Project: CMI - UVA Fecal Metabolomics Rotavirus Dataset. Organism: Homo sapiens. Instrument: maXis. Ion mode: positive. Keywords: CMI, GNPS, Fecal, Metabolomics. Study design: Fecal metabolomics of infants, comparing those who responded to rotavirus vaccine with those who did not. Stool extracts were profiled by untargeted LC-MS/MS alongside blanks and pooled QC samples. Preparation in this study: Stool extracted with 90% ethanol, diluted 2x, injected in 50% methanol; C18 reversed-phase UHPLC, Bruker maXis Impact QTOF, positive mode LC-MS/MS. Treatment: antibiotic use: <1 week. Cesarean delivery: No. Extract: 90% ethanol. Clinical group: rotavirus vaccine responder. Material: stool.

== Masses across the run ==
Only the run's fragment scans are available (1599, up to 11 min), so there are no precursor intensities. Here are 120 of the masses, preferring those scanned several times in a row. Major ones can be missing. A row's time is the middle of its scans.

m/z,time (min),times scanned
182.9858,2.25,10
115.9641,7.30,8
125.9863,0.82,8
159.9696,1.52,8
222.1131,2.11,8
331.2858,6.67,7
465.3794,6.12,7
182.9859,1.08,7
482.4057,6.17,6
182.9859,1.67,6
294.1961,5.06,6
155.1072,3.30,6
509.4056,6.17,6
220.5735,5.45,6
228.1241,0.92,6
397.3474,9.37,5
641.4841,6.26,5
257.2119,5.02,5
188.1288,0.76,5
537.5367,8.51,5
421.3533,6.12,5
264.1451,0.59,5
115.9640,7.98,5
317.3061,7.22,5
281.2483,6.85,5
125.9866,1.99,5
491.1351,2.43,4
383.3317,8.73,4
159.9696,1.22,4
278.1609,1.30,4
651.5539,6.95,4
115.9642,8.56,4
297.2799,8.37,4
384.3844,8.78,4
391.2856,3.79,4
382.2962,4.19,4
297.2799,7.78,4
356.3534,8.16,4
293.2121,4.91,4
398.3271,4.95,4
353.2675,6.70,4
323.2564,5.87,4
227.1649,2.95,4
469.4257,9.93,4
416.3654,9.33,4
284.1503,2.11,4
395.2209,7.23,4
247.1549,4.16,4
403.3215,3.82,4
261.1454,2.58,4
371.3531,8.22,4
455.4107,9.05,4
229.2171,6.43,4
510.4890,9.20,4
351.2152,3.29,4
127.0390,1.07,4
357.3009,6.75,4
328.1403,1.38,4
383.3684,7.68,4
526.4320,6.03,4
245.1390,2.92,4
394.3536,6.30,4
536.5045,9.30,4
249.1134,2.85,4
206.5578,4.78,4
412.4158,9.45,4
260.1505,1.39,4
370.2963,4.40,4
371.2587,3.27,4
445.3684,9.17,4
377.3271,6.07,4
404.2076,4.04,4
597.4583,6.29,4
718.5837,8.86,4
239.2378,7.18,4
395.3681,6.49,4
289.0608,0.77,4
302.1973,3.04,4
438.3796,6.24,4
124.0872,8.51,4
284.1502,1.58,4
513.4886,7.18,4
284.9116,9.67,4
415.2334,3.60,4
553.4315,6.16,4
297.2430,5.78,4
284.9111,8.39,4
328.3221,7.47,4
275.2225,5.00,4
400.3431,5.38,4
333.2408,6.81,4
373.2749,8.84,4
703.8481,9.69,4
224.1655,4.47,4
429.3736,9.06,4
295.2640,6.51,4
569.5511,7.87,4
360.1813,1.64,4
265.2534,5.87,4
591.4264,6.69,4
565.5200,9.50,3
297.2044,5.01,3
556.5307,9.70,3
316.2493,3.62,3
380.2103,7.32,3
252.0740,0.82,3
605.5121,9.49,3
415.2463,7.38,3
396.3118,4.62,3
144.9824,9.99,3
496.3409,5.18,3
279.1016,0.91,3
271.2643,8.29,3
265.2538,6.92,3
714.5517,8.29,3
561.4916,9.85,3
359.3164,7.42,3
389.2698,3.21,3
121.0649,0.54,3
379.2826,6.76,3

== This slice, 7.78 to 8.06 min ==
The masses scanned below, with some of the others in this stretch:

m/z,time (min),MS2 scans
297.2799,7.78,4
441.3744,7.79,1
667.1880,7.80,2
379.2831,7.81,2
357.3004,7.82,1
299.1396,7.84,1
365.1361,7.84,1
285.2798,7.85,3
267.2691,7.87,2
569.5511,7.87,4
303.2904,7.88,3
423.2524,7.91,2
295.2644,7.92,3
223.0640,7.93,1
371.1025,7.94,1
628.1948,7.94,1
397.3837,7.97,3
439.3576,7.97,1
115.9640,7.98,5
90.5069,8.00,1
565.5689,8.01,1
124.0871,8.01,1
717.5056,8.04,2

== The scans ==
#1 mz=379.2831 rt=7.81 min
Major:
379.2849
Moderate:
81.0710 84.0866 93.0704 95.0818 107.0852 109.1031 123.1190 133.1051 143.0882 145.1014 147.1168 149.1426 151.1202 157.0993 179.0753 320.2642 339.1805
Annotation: Fragments with one fitting formula: 147.1168 C11H15+, 145.1014 C11H13+, 107.0852 C8H11+, 93.0704 C7H9+. No formula scored well. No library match.

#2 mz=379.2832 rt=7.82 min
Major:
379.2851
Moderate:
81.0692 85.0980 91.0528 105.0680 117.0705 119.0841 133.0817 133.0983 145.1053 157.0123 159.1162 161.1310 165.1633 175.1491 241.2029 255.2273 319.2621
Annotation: Precursor loses C2H4O2 to 319.2621. Fragments with one fitting formula: 165.1633 C12H21+, 159.1162 C12H15+, 117.0705 C9H9+, 81.0692 C6H9+. No formula scored well. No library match.

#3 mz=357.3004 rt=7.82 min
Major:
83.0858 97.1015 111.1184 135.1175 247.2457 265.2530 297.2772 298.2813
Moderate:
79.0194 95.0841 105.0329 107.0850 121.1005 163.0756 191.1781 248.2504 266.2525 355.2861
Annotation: A weak lead: MG 18:1, C21H40O4, [M+H]+.

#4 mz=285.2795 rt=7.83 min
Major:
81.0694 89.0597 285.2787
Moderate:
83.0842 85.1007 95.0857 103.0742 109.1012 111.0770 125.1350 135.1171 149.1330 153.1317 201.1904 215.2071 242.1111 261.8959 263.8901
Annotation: The ion is C18H37O2+.

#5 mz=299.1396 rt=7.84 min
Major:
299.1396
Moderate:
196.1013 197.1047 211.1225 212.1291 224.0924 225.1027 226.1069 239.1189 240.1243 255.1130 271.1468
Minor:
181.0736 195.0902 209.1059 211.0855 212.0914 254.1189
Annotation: The ion is C17H19N2O3+.

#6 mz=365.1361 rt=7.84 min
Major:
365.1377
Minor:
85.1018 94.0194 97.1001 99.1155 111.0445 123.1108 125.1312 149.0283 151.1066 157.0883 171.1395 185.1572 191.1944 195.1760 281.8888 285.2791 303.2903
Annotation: The ion is C20H22NaO5+. This ion alone may not settle the call.

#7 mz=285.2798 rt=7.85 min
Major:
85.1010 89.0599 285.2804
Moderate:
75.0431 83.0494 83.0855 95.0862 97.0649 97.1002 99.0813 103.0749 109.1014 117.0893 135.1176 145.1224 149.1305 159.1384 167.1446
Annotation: The ion is C18H37O2+. Likely class: Fatty Acyls.
Peak assignments:
- 75.0431 = C3H7O2+
- 83.0494 = C5H7O+
- 83.0855 = C6H11+
- 85.1010 = C6H13+
- 95.0862 = C7H11+
- 97.0649 = C6H9O+
- 99.0813 = C6H11O+
- 103.0749 = C5H11O2+
- 109.1014 = C8H13+
- 135.1176 = C10H15+
- 145.1224 = C8H17O2+
- 159.1384 = C9H19O2+
- 285.2804 = C18H37O2+ precursor

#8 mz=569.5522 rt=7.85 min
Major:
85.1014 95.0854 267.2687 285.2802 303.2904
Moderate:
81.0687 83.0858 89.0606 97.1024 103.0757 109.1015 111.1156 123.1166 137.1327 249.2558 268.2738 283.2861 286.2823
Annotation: The ion is C36H73O4+.
Peak assignments:
- 83.0858 = C6H11+
- 85.1014 = C6H13+
- 95.0854 = C7H11+
- 103.0757 = C5H11O2+
- 109.1015 = C8H13+
- 123.1166 = C9H15+
- 137.1327 = C10H17+
- 267.2687 = C18H35O+
- 285.2802 = C18H37O2+
- 303.2904 = C18H39O3+

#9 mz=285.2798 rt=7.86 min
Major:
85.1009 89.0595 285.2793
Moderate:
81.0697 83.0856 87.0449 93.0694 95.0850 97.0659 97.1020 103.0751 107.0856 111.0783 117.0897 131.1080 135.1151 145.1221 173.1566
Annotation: The ion is C18H37O2+. Likely class: Fatty Acyls.
Peak assignments:
- 81.0697 = C6H9+
- 83.0856 = C6H11+
- 85.1009 = C6H13+
- 87.0449 = C4H7O2+
- 93.0694 = C7H9+
- 95.0850 = C7H11+
- 97.1020 = C7H13+
- 103.0751 = C5H11O2+
- 107.0856 = C8H11+
- 145.1221 = C8H17O2+
- 285.2793 = C18H37O2+ precursor

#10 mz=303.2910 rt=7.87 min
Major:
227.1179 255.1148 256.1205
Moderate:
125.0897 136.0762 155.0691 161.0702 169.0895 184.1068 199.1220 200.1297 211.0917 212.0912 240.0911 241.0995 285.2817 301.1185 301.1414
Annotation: No formula scored well. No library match.

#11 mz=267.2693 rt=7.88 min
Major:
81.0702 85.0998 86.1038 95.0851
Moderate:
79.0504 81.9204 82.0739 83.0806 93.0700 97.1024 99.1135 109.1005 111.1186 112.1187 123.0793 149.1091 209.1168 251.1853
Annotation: The ion is C18H35O+. This ion alone may not settle the call.

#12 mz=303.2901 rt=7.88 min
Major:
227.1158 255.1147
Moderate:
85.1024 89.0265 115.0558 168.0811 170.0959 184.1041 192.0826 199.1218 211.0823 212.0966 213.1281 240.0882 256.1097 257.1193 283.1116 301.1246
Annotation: Ion formula probably C18H39O3+. This ion alone may not settle the call. Much of the strong signal is not assigned to this ion.

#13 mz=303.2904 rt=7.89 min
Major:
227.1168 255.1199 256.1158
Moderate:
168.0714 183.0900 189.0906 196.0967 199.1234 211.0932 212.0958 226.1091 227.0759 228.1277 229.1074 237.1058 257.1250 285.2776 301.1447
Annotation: Ion formula probably C18H39O3+. This ion alone may not settle the call. Much of the strong signal is not assigned to this ion.

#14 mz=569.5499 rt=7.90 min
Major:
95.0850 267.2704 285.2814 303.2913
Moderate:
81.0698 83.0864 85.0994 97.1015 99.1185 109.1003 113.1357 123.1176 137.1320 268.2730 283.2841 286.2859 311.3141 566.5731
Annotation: Possibly a dimer of the ion at 285.2814. Fragments with one fitting formula: 137.1320 C10H17+, 123.1176 C9H15+, 97.1015 C7H13+, 95.0850 C7H11+, 83.0864 C6H11+, 81.0698 C6H9+. No formula scored well. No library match.

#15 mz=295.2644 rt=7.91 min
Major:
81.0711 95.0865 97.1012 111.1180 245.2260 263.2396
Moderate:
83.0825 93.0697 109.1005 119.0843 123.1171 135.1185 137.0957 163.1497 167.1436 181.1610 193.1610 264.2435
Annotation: The ion is C19H35O2+. This scan alone may not settle the call.
Peak assignments:
- 93.0697 = C7H9+
- 95.0865 = C7H11+
- 97.1012 = C7H13+
- 109.1005 = C8H13+
- 123.1171 = C9H15+
- 137.0957 = C9H13O+
- 167.1436 = C11H19O+
- 245.2260 = C18H29+

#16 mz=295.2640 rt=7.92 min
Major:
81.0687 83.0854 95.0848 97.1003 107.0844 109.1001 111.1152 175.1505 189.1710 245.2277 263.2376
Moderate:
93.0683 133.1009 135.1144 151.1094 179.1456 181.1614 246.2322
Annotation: The ion is C19H35O2+.

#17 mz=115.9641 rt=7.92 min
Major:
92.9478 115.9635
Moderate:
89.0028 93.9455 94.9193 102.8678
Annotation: Likely inorganic or metal-containing ion.

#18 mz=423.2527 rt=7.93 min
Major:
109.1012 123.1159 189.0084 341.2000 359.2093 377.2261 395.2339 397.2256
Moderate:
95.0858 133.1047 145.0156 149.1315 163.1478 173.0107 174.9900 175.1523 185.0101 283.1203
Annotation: Fragments with one fitting formula: 163.1478 C12H19+, 109.1012 C8H13+, 95.0858 C7H11+. No formula scored well. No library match.

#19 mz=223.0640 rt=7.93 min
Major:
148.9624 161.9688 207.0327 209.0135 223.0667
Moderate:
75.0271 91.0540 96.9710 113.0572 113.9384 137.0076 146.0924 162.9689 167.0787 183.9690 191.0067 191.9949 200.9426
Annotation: Fragments with one fitting formula: 146.0924 C5H12N3O2+, 91.0540 C7H7+. No formula scored well. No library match.

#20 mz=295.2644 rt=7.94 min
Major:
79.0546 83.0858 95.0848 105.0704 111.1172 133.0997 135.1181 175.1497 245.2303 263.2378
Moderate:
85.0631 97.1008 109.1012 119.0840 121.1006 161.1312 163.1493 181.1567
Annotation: The ion is C19H35O2+.

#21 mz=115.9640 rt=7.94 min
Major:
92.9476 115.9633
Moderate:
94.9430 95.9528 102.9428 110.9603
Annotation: Likely inorganic or metal-containing ion.

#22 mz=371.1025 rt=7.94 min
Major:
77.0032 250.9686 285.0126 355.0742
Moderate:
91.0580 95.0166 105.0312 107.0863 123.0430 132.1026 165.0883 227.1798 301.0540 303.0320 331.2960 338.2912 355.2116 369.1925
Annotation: Fragments with one fitting formula: 132.1026 C6H14NO2+, 107.0863 C8H11+. No formula scored well. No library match.

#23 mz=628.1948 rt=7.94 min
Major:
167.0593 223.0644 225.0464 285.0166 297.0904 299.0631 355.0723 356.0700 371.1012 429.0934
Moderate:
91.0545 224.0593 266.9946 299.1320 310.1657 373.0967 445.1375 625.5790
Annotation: Fragments with one fitting formula: 91.0545 C7H7+. No formula scored well. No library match.

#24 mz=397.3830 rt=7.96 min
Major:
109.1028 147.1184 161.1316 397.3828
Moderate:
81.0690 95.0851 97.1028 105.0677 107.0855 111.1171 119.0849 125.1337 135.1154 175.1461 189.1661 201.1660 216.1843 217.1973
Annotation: Ion formula probably C29H49+.

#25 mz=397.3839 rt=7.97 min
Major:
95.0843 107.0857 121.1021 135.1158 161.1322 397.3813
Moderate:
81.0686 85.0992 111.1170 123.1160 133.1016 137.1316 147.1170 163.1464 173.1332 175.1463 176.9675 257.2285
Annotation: The ion is C29H49+.

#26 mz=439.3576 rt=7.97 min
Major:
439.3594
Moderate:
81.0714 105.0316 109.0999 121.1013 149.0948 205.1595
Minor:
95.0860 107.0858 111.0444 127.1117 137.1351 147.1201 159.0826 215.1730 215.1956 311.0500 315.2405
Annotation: Ion formula probably C30H47O2+.

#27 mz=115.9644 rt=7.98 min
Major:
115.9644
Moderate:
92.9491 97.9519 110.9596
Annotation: Likely inorganic or metal-containing ion. This scan alone may not settle the call.

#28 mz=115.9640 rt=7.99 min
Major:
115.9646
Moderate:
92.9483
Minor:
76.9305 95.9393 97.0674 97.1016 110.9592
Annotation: Likely inorganic or metal-containing ion.

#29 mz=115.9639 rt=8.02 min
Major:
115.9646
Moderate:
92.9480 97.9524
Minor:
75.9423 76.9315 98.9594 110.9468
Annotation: Likely inorganic or metal-containing ion. This scan alone may not settle the call.

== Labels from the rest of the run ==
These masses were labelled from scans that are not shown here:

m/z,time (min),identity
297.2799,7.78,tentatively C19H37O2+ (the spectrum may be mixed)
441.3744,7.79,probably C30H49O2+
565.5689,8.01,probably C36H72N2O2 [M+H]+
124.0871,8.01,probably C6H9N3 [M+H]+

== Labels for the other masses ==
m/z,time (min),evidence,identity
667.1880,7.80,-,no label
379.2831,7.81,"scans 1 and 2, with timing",probably [M+Na]+ of the molecule that gives 357.3004 (tentatively MG 18:1)
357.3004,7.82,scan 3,"tentatively MG 18:1, C21H40O4 [M+H]+"
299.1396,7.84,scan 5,probably C17H19N2O3+
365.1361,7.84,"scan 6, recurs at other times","probably C20H22NaO5+ (perhaps background, or a peak's tail)"
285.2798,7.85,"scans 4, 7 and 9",probably C18H37O2+
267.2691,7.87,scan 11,probably C18H35O+
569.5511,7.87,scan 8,C36H73O4+
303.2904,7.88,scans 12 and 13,tentatively C18H39O3+ (the spectrum may be mixed)
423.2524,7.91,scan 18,no label
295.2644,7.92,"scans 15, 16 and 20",probably C19H35O2+
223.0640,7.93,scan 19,no label
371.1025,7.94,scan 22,no label
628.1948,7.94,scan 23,no label
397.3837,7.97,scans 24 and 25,tentatively C29H49+
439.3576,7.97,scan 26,tentatively C30H47O2+
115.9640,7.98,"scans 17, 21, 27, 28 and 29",probably an inorganic or metal-containing ion
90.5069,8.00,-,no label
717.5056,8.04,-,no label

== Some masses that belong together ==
- At 7.82 min, 2 masses probably come from one molecule, tentatively MG 18:1 (C21H40O4): 357.3004 [M+H]+ and 379.2831 [M+Na]+.